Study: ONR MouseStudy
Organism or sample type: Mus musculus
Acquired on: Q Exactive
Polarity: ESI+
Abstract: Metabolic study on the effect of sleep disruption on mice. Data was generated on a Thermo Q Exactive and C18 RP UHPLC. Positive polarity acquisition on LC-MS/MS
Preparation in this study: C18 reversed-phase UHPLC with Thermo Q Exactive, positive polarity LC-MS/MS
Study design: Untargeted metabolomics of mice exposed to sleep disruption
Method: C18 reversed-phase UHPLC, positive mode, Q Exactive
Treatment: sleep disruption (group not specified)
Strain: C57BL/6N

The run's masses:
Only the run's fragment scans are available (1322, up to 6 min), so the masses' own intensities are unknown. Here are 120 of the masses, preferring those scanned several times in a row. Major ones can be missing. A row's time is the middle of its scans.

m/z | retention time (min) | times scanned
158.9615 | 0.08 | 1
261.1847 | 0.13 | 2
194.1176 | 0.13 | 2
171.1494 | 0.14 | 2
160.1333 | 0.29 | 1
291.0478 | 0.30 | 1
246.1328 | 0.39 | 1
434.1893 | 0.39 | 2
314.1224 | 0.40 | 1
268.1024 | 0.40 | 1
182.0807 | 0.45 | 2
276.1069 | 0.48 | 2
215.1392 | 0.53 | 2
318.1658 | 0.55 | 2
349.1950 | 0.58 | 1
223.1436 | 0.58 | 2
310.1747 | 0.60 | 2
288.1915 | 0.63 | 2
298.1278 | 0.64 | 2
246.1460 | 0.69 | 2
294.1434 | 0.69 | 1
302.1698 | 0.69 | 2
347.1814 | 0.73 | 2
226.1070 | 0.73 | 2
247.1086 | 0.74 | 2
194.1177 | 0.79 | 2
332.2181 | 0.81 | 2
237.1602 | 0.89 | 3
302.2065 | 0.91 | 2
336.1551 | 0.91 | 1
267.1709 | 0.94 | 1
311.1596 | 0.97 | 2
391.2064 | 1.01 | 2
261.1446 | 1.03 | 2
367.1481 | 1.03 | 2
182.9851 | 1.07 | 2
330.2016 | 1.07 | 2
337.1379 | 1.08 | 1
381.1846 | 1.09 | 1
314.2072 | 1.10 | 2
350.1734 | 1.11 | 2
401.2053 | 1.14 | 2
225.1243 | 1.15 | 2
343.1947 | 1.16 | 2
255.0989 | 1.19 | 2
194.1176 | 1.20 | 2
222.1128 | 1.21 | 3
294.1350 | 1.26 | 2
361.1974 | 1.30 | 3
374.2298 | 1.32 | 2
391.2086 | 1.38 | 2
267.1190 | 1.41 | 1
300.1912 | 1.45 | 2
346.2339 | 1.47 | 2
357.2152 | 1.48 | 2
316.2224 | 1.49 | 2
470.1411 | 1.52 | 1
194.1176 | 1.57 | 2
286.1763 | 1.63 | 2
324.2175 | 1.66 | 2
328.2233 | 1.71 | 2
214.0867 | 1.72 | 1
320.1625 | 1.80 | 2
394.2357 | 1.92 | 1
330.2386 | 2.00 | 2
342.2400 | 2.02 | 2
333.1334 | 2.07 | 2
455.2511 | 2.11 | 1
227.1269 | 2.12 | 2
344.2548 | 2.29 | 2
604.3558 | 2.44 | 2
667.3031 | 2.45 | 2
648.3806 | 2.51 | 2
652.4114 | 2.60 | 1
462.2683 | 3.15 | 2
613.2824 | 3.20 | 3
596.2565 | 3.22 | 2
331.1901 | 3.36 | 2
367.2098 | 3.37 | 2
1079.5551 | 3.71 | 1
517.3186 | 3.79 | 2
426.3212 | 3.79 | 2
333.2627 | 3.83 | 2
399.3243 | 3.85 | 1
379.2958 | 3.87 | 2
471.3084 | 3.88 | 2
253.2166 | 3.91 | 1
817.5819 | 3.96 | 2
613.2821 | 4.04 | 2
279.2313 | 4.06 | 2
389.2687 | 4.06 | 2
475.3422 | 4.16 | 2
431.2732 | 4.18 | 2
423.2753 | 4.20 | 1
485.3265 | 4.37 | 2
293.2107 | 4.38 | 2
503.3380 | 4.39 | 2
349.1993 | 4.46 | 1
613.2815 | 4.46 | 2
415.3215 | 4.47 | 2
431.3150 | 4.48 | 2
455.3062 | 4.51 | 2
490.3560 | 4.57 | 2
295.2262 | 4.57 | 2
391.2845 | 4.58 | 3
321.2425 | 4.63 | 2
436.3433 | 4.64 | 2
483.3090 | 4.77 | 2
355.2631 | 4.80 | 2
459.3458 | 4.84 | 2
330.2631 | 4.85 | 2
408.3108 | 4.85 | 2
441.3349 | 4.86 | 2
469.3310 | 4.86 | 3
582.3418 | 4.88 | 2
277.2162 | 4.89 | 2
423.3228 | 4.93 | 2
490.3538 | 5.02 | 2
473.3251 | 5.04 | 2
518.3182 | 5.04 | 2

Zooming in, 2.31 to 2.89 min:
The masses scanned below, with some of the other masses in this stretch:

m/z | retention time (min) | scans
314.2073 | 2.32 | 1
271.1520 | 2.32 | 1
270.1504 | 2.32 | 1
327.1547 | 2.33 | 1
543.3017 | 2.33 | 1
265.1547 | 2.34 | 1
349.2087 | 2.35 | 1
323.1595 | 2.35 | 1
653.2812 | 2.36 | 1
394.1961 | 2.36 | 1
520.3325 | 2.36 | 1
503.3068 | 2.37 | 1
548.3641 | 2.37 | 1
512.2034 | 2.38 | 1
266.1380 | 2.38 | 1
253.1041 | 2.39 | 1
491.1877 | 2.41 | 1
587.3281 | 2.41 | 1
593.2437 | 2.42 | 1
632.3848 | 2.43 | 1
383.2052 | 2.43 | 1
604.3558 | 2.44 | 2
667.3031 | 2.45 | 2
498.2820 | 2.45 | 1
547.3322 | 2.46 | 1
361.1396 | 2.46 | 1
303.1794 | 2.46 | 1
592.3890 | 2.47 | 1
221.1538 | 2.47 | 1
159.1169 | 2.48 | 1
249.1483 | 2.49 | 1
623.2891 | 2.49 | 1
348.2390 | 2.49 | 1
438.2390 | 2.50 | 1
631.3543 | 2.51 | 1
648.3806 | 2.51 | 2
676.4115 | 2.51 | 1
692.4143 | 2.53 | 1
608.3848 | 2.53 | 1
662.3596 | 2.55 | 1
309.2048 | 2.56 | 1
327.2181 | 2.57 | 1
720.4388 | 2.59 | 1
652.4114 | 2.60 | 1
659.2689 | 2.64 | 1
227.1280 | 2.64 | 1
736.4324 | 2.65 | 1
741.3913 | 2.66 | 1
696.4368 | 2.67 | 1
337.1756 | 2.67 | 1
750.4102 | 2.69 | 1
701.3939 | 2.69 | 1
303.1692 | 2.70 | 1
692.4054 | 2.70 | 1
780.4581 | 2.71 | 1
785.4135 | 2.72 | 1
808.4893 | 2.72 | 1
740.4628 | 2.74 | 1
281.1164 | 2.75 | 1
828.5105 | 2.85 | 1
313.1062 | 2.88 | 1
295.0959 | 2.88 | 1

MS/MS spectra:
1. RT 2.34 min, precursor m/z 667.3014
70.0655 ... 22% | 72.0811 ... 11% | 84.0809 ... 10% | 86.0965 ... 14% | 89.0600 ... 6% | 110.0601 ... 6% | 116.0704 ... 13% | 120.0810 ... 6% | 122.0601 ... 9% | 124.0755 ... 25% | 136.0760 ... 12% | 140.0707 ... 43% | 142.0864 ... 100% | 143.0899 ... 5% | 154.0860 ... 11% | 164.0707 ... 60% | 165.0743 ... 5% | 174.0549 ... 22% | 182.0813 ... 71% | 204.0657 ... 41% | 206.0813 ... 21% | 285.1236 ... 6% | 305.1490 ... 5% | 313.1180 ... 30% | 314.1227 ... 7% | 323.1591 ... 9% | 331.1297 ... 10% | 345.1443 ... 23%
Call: Best ion formula, uncertain: C34H43N4O10+.
Assigned peaks: 70.0655: C4H8N+; 72.0811: C4H10N+; 84.0809: C5H10N+; 86.0965: C5H12N+; 110.0601: C6H8NO+; 116.0704: C5H10NO2+; 120.0810: C8H10N+; 122.0601: C7H8NO+; 124.0755: C7H10NO+; 136.0760: C8H10NO+; 140.0707: C7H10NO2+; 142.0864: C7H12NO2+; 154.0860: C8H12NO2+; 164.0707: C9H10NO2+; 174.0549: C10H8NO2+; 182.0813: C9H12NO3+; 204.0657: C11H10NO3+; 206.0813: C11H12NO3+; 285.1236: C16H17N2O3+; 305.1490: C16H21N2O4+; 313.1180: C17H17N2O4+; 323.1591: C16H23N2O5+; 331.1297: C17H19N2O5+; 345.1443: C18H21N2O5+

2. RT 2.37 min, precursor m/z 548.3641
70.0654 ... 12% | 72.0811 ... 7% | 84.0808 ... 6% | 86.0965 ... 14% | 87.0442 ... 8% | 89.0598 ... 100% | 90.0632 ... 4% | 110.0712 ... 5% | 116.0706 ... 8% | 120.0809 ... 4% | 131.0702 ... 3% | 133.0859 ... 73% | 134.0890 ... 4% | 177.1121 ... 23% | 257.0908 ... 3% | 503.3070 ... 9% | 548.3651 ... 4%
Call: Best ion formula, uncertain: C24H54NO12+.
Assigned peaks: 70.0654: C4H8N+; 72.0811: C4H10N+; 84.0808: C5H10N+; 86.0965: C5H12N+; 87.0442: C4H7O2+; 89.0598: C4H9O2+; 116.0706: C5H10NO2+; 133.0859: C6H13O3+; 177.1121: C8H17O4+; 503.3070: C22H47O12+ loss of C2H7N; 548.3651: C24H54NO12+ precursor

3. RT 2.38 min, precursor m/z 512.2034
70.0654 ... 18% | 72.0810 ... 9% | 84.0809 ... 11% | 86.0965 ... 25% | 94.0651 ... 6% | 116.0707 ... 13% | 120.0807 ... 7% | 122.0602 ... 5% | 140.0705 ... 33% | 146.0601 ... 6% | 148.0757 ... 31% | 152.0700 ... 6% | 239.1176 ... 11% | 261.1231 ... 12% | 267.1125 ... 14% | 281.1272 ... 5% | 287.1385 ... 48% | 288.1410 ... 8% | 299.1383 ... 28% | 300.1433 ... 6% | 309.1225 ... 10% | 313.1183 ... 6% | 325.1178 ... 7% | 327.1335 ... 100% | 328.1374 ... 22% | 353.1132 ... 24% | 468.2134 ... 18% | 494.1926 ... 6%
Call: Best ion formula, uncertain: C26H30N3O8+.
Assigned peaks: 70.0654: C4H8N+; 72.0810: C4H10N+; 84.0809: C5H10N+; 86.0965: C5H12N+; 94.0651: C6H8N+; 116.0707: C5H10NO2+; 120.0807: C8H10N+; 122.0602: C7H8NO+; 140.0705: C7H10NO2+; 146.0601: C9H8NO+; 148.0757: C9H10NO+; 152.0700: C8H10NO2+; 239.1176: C15H15N2O+; 261.1231: C14H17N2O3+; 267.1125: C16H15N2O2+; 281.1272: C17H17N2O2+; 287.1385: C16H19N2O3+; 299.1383: C17H19N2O3+; 309.1225: C18H17N2O3+; 313.1183: C17H17N2O4+; 325.1178: C18H17N2O4+; 327.1335: C18H19N2O4+; 353.1132: C19H17N2O5+; 468.2134: C25H30N3O6+ loss of CO2; 494.1926: C26H28N3O7+ loss of H2O

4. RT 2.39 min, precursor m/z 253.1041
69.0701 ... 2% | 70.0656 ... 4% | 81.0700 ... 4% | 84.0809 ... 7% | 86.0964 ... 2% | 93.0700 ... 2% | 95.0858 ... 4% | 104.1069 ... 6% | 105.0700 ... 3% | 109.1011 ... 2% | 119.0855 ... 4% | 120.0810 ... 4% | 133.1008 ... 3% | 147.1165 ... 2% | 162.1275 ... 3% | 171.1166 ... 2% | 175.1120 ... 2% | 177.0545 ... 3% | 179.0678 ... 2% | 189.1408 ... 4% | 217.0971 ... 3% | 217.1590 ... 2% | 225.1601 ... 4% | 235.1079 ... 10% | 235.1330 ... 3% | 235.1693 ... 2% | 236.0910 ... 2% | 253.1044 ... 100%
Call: Small ions: 109.1011 C8H13+, 104.1069 C5H14NO+, 95.0858 C7H11+, 93.0700 C7H9+, 86.0964 C5H12N+, 81.0700 C6H9+, 69.0701 C5H9+. Formula: undetermined. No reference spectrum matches.

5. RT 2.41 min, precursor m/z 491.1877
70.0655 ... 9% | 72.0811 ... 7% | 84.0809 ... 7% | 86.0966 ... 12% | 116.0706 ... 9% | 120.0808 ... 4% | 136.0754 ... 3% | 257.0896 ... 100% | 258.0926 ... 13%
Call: Best ion formula, uncertain: C24H28N4NaO6+.
Assigned peaks: 70.0655: C4H8N+; 72.0811: C4H10N+; 84.0809: C5H10N+; 86.0966: C5H12N+; 116.0706: C5H10NO2+; 120.0808: C8H10N+; 257.0896: C12H14N2NaO3+

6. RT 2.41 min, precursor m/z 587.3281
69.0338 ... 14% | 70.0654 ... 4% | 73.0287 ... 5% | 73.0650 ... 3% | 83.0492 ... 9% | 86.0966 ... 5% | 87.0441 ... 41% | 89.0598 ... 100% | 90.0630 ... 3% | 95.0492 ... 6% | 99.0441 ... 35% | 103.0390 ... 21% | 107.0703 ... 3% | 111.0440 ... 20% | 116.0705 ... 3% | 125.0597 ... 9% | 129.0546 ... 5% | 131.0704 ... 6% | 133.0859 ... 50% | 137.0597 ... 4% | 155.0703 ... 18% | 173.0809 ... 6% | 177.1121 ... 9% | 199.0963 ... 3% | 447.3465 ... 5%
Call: Likely formula C26H50O14 ([M+H]+, ion C26H51O14+).
Chance of each structure for C26H50O14 [M+H]+: OCCOCCOCCOCCOCCOC1COC2C(OCCOCCOCCOCCOCCO)COC12 (in silico) (0.09); O=C(CCCCC(=O)OCCOCCOCCOCCOCCO)OCCOCCOCCOCCOCCO (in silico) (0.04); other (0.87)
Assigned peaks: 69.0338: C4H5O+; 73.0287: C3H5O2+; 83.0492: C5H7O+; 87.0441: C4H7O2+; 89.0598: C4H9O2+; 95.0492: C6H7O+; 99.0441: C5H7O2+; 103.0390: C4H7O3+; 111.0440: C6H7O2+; 125.0597: C7H9O2+; 129.0546: C6H9O3+; 131.0704: C6H11O3+; 133.0859: C6H13O3+; 137.0597: C8H9O2+; 155.0703: C8H11O3+; 173.0809: C8H13O4+; 177.1121: C8H17O4+

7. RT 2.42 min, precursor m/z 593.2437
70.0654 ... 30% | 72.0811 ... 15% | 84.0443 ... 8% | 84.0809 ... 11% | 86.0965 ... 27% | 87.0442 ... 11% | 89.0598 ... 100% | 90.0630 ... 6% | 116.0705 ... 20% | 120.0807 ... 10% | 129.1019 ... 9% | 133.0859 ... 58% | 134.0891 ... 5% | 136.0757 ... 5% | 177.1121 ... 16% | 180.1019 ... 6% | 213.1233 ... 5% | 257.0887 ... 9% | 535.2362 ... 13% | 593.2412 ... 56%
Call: Small ions: 136.0757 C8H10NO+, 120.0807 C8H10N+, 116.0705 C5H10NO2+, 89.0598 C4H9O2+, 87.0442 C4H7O2+, 86.0965 C5H12N+, 84.0809 C5H10N+, 84.0443 C4H6NO+, 72.0811 C4H10N+, 70.0654 C4H8N+. Formula: undetermined. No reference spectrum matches.

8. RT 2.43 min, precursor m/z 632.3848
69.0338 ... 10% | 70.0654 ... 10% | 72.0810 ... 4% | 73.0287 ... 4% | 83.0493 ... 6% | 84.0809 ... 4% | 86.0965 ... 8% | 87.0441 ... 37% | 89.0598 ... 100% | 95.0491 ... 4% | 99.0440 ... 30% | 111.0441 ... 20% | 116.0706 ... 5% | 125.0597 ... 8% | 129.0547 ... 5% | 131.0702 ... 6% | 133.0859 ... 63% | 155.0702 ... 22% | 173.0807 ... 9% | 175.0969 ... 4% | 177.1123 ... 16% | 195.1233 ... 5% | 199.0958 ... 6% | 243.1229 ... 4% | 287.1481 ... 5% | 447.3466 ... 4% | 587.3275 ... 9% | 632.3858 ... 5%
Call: Best ion formula, uncertain: C28H58NO14+.
Assigned peaks: 69.0338: C4H5O+; 73.0287: C3H5O2+; 83.0493: C5H7O+; 87.0441: C4H7O2+; 89.0598: C4H9O2+; 99.0440: C5H7O2+; 111.0441: C6H7O2+; 125.0597: C7H9O2+; 129.0547: C6H9O3+; 131.0702: C6H11O3+; 133.0859: C6H13O3+; 155.0702: C8H11O3+; 173.0807: C8H13O4+; 177.1123: C8H17O4+; 195.1233: C8H19O5+; 199.0958: C10H15O4+; 287.1481: C14H23O6+; 587.3275: C26H51O14+ loss of C2H7N; 632.3858: C28H58NO14+ precursor

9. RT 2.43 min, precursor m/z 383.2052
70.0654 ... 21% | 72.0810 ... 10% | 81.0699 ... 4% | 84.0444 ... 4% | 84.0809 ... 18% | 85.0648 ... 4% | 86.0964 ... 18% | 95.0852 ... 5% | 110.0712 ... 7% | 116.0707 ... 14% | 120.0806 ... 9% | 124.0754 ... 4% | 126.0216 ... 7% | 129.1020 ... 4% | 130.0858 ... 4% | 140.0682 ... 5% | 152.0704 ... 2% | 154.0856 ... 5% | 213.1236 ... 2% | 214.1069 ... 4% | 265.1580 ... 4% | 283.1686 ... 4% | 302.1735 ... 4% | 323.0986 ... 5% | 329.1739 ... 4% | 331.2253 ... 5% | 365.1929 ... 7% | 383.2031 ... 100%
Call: Losses from the precursor: 3 H2O to 329.1739. Small ions: 120.0806 C8H10N+, 116.0707 C5H10NO2+, 110.0712 C5H8N3+, 95.0852 C7H11+, 86.0964 C5H12N+, 84.0809 C5H10N+, 84.0444 C4H6NO+, 81.0699 C6H9+, 72.0810 C4H10N+, 70.0654 C4H8N+. Ranked ion formulas (unconfirmed): C14H32N4O6P+ 0.10. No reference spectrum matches.

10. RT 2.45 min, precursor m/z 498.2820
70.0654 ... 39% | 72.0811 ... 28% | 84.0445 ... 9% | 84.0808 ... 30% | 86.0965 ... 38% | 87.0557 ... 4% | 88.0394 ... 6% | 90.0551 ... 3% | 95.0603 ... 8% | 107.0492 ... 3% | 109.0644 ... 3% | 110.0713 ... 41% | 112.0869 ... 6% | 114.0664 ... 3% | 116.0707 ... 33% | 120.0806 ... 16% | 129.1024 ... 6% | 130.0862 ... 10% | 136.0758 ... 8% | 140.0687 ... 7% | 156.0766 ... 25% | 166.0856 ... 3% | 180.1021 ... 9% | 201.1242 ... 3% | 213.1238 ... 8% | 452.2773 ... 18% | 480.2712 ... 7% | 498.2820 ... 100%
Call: Losses from the precursor: H2O to 480.2712, CH2O2 to 452.2773. Small ions: 156.0766 C6H10N3O2+, 136.0758 C8H10NO+, 129.1024 C6H13N2O+, 120.0806 C8H10N+, 116.0707 C5H10NO2+, 112.0869 C5H10N3+, 110.0713 C5H8N3+, 107.0492 C7H7O+, 95.0603 C5H7N2+, 90.0551 C3H8NO2+, 88.0394 C3H6NO2+, 87.0557 C3H7N2O+, 86.0965 C5H12N+, 84.0808 C5H10N+, 84.0445 C4H6NO+, 72.0811 C4H10N+, 70.0654 C4H8N+. Ranked ion formulas (unconfirmed): C24H40N3O8+ 0.43. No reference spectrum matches.

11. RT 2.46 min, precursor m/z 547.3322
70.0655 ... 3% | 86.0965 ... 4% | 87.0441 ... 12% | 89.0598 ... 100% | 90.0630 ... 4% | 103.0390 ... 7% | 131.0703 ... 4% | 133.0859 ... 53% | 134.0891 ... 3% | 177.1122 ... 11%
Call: [M+H]+ of C24H50O13, probably dodecaethylene glycol, OCCOCCOCCOCCOCCOCCOCCOCCOCCOCCOCCOCCO.
Chance of each structure for C24H50O13 [M+H]+: dodecaethylene glycol, OCCOCCOCCOCCOCCOCCOCCOCCOCCOCCOCCOCCO (0.83); other (0.17)
Assigned peaks: 87.0441: C4H7O2+; 89.0598: C4H9O2+; 103.0390: C4H7O3+; 133.0859: C6H13O3+; 177.1122: C8H17O4+

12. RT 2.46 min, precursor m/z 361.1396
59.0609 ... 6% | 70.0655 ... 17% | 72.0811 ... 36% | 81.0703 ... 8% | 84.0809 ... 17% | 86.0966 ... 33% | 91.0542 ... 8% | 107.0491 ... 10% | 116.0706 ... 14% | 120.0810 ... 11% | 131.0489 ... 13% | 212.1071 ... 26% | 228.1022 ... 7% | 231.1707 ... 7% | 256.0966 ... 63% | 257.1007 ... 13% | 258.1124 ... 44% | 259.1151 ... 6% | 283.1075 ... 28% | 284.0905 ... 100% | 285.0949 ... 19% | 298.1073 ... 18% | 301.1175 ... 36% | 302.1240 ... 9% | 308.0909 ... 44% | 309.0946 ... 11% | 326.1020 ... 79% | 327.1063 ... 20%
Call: Best ion formula, uncertain: C18H21N2O6+. This spectrum alone may not be enough to confirm it.
Assigned peaks: 59.0609: C2H7N2+; 70.0655: C4H8N+; 72.0811: C4H10N+; 81.0703: C6H9+; 84.0809: C5H10N+; 86.0966: C5H12N+; 91.0542: C7H7+; 107.0491: C7H7O+; 116.0706: C5H10NO2+; 120.0810: C8H10N+; 131.0489: C9H7O+; 212.1071: C14H14NO+; 228.1022: C14H14NO2+; 256.0966: C15H14NO3+; 258.1124: C15H16NO3+; 283.1075: C16H15N2O3+ loss of C2H6O3; 284.0905: C16H14NO4+ loss of C2H7NO2; 298.1073: C17H16NO4+ loss of CH5NO2; 301.1175: C16H17N2O4+ loss of C2H4O2; 308.0909: C18H14NO4+ loss of 2 H2O + NH3; 326.1020: C18H16NO5+ loss of H2O + NH3

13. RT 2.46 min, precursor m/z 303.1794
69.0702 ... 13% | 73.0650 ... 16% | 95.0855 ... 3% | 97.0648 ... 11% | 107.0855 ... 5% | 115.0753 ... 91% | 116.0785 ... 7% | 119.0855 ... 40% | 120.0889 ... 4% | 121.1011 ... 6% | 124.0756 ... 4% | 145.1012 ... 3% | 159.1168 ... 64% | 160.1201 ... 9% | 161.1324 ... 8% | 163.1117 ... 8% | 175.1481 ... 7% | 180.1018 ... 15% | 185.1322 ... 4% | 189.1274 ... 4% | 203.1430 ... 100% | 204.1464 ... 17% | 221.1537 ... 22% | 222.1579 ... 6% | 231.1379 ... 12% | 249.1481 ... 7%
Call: Likely formula C15H26O6 ([M+H]+, ion C15H27O6+).
Assigned peaks: 69.0702: C5H9+; 73.0650: C4H9O+; 97.0648: C6H9O+; 107.0855: C8H11+; 115.0753: C6H11O2+; 119.0855: C9H11+; 121.1011: C9H13+; 159.1168: C12H15+; 161.1324: C12H17+; 163.1117: C11H15O+; 175.1481: C13H19+; 185.1322: C14H17+; 189.1274: C13H17O+; 203.1430: C14H19O+; 221.1537: C14H21O2+; 231.1379: C15H19O2+; 249.1481: C15H21O3+ loss of 3 H2O

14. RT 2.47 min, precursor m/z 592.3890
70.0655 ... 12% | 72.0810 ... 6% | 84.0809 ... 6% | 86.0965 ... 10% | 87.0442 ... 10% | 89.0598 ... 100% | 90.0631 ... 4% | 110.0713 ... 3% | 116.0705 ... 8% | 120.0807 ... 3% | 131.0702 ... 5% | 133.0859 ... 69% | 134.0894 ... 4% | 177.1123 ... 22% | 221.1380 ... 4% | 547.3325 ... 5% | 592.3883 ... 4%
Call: Likely formula C26H54O13 ([M+NH4]+, ion C26H58NO13+).
Chance of each structure for C26H54O13 [M+NH4]+: CCOCCOCCOCCOCCOCCOCCOCCOCCOCCOCCOCCOCCO (0.43); OCCOCCOCCOCCOCCOCCCCOCCOCCOCCOCCOCCOCCO (0.05); other (0.52)
Assigned peaks: 87.0442: C4H7O2+; 89.0598: C4H9O2+; 131.0702: C6H11O3+; 133.0859: C6H13O3+; 177.1123: C8H17O4+; 547.3325: C24H51O13+ loss of C2H7N; 592.3883: C26H58NO13+ precursor

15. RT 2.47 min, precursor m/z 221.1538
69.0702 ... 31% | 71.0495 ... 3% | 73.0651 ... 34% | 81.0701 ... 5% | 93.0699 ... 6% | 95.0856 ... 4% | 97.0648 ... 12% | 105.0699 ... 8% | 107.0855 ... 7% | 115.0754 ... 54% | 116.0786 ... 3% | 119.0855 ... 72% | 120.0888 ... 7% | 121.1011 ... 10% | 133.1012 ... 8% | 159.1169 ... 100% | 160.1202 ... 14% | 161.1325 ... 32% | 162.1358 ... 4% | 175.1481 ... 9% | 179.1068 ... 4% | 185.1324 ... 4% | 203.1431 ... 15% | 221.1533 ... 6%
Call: Likely formula C14H20O2 ([M+H]+, ion C14H21O2+).
Assigned peaks: 69.0702: C5H9+; 73.0651: C4H9O+; 81.0701: C6H9+; 93.0699: C7H9+; 95.0856: C7H11+; 97.0648: C6H9O+; 105.0699: C8H9+; 107.0855: C8H11+; 115.0754: C6H11O2+; 119.0855: C9H11+; 121.1011: C9H13+; 133.1012: C10H13+ loss of C4H8O2; 159.1169: C12H15+ loss of C2H6O2; 161.1325: C12H17+ loss of C2H4O2; 175.1481: C13H19+ loss of CH2O2; 179.1068: C11H15O2+ loss of C3H6; 185.1324: C14H17+ loss of 2 H2O; 203.1431: C14H19O+ loss of H2O; 221.1533: C14H21O2+ precursor

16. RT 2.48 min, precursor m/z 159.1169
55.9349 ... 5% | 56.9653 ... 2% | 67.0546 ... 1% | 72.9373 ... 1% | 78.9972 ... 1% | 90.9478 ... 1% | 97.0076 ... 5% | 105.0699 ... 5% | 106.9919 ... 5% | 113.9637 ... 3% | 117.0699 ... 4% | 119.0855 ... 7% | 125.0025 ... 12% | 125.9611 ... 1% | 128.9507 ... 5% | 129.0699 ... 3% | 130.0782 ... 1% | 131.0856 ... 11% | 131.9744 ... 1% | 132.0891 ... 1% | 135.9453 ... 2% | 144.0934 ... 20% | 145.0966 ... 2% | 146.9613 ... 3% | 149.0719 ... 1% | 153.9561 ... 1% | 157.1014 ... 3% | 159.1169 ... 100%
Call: Best ion formula, uncertain: C12H15+.
Assigned peaks: 67.0546: C5H7+ loss of C7H8; 105.0699: C8H9+ loss of C4H6; 117.0699: C9H9+ loss of C3H6; 119.0855: C9H11+ loss of C3H4; 129.0699: C10H9+ loss of C2H6; 131.0856: C10H11+ loss of C2H4; 144.0934: C11H12+•; 159.1169: C12H15+ precursor

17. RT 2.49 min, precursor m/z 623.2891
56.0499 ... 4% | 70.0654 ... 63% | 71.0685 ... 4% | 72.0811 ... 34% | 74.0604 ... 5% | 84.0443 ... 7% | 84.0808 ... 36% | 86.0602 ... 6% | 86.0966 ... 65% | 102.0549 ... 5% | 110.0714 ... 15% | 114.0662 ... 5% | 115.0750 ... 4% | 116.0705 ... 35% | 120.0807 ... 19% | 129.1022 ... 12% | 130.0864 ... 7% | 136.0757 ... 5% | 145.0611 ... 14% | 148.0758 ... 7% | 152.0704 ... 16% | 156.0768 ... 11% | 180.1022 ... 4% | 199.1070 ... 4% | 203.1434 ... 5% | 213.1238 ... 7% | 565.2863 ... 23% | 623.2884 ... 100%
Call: Small ions: 156.0768 C6H10N3O2+, 145.0611 C5H9N2O3+, 136.0757 C8H10NO+, 130.0864 C6H12NO2+, 120.0807 C8H10N+, 116.0705 C5H10NO2+, 114.0662 C4H8N3O+, 102.0549 C4H8NO2+, 86.0966 C5H12N+, 86.0602 C4H8NO+, 84.0808 C5H10N+, 84.0443 C4H6NO+, 74.0604 C3H8NO+, 72.0811 C4H10N+, 70.0654 C4H8N+, 56.0499 C3H6N+. Formula: undetermined. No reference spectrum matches.

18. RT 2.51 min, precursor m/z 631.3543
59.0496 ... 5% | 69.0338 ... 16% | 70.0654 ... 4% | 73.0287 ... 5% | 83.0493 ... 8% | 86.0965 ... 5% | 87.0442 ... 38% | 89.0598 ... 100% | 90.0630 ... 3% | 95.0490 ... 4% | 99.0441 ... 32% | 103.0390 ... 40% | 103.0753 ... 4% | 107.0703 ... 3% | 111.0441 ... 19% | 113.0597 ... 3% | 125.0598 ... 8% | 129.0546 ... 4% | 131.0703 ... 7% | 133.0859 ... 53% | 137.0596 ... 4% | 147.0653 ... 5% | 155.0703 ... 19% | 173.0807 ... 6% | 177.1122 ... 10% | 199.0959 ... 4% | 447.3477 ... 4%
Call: Likely formula C28H54O15 ([M+H]+, ion C28H55O15+).
Chance of each structure for C28H54O15 [M+H]+: OCCOCCOCCOCCOCCOCCOC1COC2C(OCCOCCOCCOCCOCCO)COC12 (in silico) (0.17); other (0.83)
Assigned peaks: 59.0496: C3H7O+; 69.0338: C4H5O+; 73.0287: C3H5O2+; 83.0493: C5H7O+; 87.0442: C4H7O2+; 89.0598: C4H9O2+; 99.0441: C5H7O2+; 103.0390: C4H7O3+; 103.0753: C5H11O2+; 111.0441: C6H7O2+; 125.0598: C7H9O2+; 129.0546: C6H9O3+; 131.0703: C6H11O3+; 133.0859: C6H13O3+; 137.0596: C8H9O2+; 147.0653: C6H11O4+; 155.0703: C8H11O3+; 173.0807: C8H13O4+; 177.1122: C8H17O4+

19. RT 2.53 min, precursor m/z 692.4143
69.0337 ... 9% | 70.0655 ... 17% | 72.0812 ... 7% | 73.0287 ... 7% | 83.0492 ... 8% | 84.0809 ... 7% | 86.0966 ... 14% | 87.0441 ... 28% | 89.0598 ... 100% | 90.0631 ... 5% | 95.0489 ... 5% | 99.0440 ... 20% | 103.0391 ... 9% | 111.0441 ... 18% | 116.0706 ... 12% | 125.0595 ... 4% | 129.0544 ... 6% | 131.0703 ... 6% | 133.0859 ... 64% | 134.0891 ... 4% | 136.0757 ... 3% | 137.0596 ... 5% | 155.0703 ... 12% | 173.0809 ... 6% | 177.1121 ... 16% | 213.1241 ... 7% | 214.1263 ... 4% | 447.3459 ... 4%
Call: Small ions: 155.0703 C8H11O3+, 131.0703 C6H11O3+, 116.0706 C5H10NO2+, 111.0441 C6H7O2+, 103.0391 C4H7O3+, 89.0598 C4H9O2+, 87.0441 C4H7O2+, 86.0966 C5H12N+, 84.0809 C5H10N+, 83.0492 C5H7O+, 73.0287 C3H5O2+, 72.0812 C4H10N+, 70.0655 C4H8N+, 69.0337 C4H5O+. Ranked ion formulas (unconfirmed): C34H63NO11P+ 0.17. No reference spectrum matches.

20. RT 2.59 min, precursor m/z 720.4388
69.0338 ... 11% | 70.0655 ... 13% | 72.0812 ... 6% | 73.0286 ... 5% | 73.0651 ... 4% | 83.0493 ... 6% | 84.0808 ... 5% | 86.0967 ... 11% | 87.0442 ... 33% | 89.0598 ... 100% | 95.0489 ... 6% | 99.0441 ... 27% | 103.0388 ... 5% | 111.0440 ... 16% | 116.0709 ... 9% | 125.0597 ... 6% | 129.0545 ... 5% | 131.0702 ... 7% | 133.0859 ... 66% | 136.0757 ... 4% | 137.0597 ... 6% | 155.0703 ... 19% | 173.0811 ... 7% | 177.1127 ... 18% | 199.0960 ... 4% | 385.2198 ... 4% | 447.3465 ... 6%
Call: Small ions: 155.0703 C8H11O3+, 125.0597 C7H9O2+, 116.0709 C5H10NO2+, 103.0388 C4H7O3+, 99.0441 C5H7O2+, 89.0598 C4H9O2+, 87.0442 C4H7O2+, 86.0967 C5H12N+, 84.0808 C5H10N+, 83.0493 C5H7O+, 72.0812 C4H10N+, 70.0655 C4H8N+, 69.0338 C4H5O+. Ranked ion formulas (unconfirmed): C32H66NO16+ 0.32. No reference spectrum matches.

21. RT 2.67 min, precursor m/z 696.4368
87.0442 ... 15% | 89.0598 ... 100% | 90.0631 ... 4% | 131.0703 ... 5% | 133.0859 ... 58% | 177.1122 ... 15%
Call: [M+NH4]+ of C30H62O16, probably HO-PEG15-OH, OCCOCCOCCOCCOCCOCCOCCOCCOCCOCCOCCOCCOCCOCCOCCO. Class: Organooxygen compounds.
Chance of each structure for C30H62O16 [M+NH4]+: HO-PEG15-OH, OCCOCCOCCOCCOCCOCCOCCOCCOCCOCCOCCOCCOCCOCCOCCO (0.89); other (0.11)
Assigned peaks: 87.0442: C4H7O2+; 89.0598: C4H9O2+; 131.0703: C6H11O3+; 133.0859: C6H13O3+; 177.1122: C8H17O4+

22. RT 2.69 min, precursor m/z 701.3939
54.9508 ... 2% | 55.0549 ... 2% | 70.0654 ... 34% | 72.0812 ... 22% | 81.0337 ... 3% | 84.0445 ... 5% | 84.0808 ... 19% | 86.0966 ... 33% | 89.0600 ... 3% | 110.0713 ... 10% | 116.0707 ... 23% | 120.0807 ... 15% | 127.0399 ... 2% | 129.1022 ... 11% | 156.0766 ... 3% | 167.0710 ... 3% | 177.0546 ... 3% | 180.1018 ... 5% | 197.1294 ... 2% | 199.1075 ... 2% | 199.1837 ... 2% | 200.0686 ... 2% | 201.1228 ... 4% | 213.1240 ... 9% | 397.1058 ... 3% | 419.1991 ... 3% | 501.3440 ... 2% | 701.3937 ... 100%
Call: Comes out with scan 21, and together they fit one molecule, C30H62O16, as [M+NH4]+ there and [M+Na]+ here. Without that clue: Small ions: 167.0710 C9H11O3+, 156.0766 C6H10N3O2+, 120.0807 C8H10N+, 116.0707 C5H10NO2+, 110.0713 C5H8N3+, 89.0600 C4H9O2+, 86.0966 C5H12N+, 84.0808 C5H10N+, 84.0445 C4H6NO+, 81.0337 C5H5O+, 72.0812 C4H10N+, 70.0654 C4H8N+, 55.0549 C4H7+. Formula: undetermined. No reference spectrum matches.

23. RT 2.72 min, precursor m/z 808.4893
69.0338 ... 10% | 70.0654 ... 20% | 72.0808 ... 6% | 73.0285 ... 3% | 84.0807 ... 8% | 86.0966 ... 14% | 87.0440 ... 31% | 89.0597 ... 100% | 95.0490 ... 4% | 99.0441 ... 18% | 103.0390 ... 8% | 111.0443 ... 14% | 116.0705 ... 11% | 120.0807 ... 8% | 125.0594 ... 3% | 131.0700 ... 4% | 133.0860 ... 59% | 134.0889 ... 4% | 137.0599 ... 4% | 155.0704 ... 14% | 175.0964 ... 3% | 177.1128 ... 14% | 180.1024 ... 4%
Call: Small ions: 155.0704 C8H11O3+, 133.0860 C6H13O3+, 120.0807 C8H10N+, 116.0705 C5H10NO2+, 111.0443 C6H7O2+, 103.0390 C4H7O3+, 99.0441 C5H7O2+, 89.0597 C4H9O2+, 87.0440 C4H7O2+, 86.0966 C5H12N+, 84.0807 C5H10N+, 72.0808 C4H10N+, 70.0654 C4H8N+, 69.0338 C4H5O+. Formula: undetermined. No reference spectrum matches.

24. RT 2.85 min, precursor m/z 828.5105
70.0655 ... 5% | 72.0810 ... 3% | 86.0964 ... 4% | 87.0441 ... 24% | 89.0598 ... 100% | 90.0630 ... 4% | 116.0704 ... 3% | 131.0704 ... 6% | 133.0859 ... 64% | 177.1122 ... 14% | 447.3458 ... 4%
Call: [M+NH4]+ of C36H74O19, probably OCCOCCOCCOCCOCCOCCOCCOCCOCCOCCOCCOCCOCCOCCOCCOCCOCCOCCO. Class: Organooxygen compounds.
Chance of each structure for C36H74O19 [M+NH4]+: OCCOCCOCCOCCOCCOCCOCCOCCOCCOCCOCCOCCOCCOCCOCCOCCOCCOCCO (0.70); other (0.30)
Assigned peaks: 87.0441: C4H7O2+; 89.0598: C4H9O2+; 131.0704: C6H11O3+; 133.0859: C6H13O3+; 177.1122: C8H17O4+

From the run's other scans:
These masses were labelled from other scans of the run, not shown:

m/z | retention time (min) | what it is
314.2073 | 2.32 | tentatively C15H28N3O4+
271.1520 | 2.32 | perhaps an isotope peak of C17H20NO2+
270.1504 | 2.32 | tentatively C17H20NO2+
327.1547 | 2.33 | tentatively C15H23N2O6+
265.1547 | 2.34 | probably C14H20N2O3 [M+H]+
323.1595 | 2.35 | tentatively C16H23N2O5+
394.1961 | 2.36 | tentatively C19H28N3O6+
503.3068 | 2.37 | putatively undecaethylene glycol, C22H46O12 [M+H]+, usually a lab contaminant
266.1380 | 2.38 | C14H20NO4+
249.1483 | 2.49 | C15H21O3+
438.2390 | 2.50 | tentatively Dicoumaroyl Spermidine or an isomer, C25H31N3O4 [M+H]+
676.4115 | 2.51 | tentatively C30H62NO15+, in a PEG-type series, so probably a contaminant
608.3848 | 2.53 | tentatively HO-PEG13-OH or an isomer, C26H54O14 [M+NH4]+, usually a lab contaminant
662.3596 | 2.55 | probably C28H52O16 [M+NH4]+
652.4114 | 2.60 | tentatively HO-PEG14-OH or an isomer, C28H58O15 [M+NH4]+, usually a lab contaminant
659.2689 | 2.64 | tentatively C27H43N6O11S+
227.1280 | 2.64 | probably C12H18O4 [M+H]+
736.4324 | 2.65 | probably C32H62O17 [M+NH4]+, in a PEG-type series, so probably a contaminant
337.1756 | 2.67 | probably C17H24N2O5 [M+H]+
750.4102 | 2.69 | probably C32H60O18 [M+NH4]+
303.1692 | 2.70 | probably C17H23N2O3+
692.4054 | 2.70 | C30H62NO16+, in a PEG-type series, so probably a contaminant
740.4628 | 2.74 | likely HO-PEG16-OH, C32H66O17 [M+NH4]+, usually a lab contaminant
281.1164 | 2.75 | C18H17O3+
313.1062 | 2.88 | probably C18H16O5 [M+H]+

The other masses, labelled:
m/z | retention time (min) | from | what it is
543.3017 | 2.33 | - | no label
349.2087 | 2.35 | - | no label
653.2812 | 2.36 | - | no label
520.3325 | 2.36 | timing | probably [M+NH4]+ of the molecule that gives 503.3068 (putatively undecaethylene glycol), usually a lab contaminant
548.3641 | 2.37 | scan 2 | tentatively C24H54NO12+
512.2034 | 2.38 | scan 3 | tentatively C26H30N3O8+
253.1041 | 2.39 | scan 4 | no label
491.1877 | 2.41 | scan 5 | tentatively C24H28N4NaO6+
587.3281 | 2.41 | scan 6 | probably C26H50O14 [M+H]+
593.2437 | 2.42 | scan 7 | no label
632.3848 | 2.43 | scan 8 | tentatively C28H58NO14+, in a PEG-type series, so probably a contaminant
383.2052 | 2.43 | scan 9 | no label
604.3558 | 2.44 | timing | probably [M+NH4]+ of the molecule that gives 587.3281 (C26H50O14)
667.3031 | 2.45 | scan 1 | tentatively C34H43N4O10+
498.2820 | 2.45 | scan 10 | no label
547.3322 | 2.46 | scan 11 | likely dodecaethylene glycol, C24H50O13 [M+H]+, usually a lab contaminant
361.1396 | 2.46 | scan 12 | tentatively C18H21N2O6+
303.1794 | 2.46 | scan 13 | probably C15H26O6 [M+H]+
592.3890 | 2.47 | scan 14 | probably C26H54O13 [M+NH4]+
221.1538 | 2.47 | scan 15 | probably C14H20O2 [M+H]+
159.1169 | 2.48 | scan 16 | tentatively C12H15+
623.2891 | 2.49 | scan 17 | no label
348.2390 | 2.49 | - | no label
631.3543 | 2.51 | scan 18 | probably C28H54O15 [M+H]+
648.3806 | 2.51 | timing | probably [M+NH4]+ of the molecule that gives 631.3543 (C28H54O15)
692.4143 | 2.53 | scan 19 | no label
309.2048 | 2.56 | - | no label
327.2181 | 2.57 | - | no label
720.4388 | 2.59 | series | probably an ethoxylated polymer, in a series with steps of C2H4O
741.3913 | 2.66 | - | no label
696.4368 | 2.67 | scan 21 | likely HO-PEG15-OH, C30H62O16 [M+NH4]+, usually a lab contaminant
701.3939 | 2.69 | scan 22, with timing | probably [M+Na]+ of the molecule that gives 696.4368 (likely HO-PEG15-OH), usually a lab contaminant
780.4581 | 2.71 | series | probably an ethoxylated polymer, in a series with steps of C2H4O
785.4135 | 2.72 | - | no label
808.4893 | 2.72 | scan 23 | no label
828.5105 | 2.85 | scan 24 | likely OCCOCCOCCOCCOCCOCCOCCOCCOCCOCCOCCOCCOCCOCCOCCOCCOCCOCCO, C36H74O19 [M+NH4]+, usually a lab contaminant
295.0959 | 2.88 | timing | probably [M+H-H2O]+ of the molecule that gives 313.1062 (C18H16O5)

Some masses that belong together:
- At 2.37 min, 2 masses probably come from one molecule, putatively undecaethylene glycol (C22H46O12), usually a lab contaminant: 503.3068 [M+H]+ and 520.3325 [M+NH4]+.
- At 2.41 min, 2 masses probably come from one molecule, C26H50O14: 587.3281 [M+H]+ and 604.3558 [M+NH4]+.
- At 2.51 min, 2 masses probably come from one molecule, C28H54O15: 631.3543 [M+H]+ and 648.3806 [M+NH4]+.
- At 2.67 min, 2 masses probably come from one molecule, likely HO-PEG15-OH (C30H62O16), usually a lab contaminant: 696.4368 [M+NH4]+ and 701.3939 [M+Na]+.
- At 2.88 min, 2 masses probably come from one molecule, C18H16O5: 313.1062 [M+H]+ and 295.0959 [M+H-H2O]+.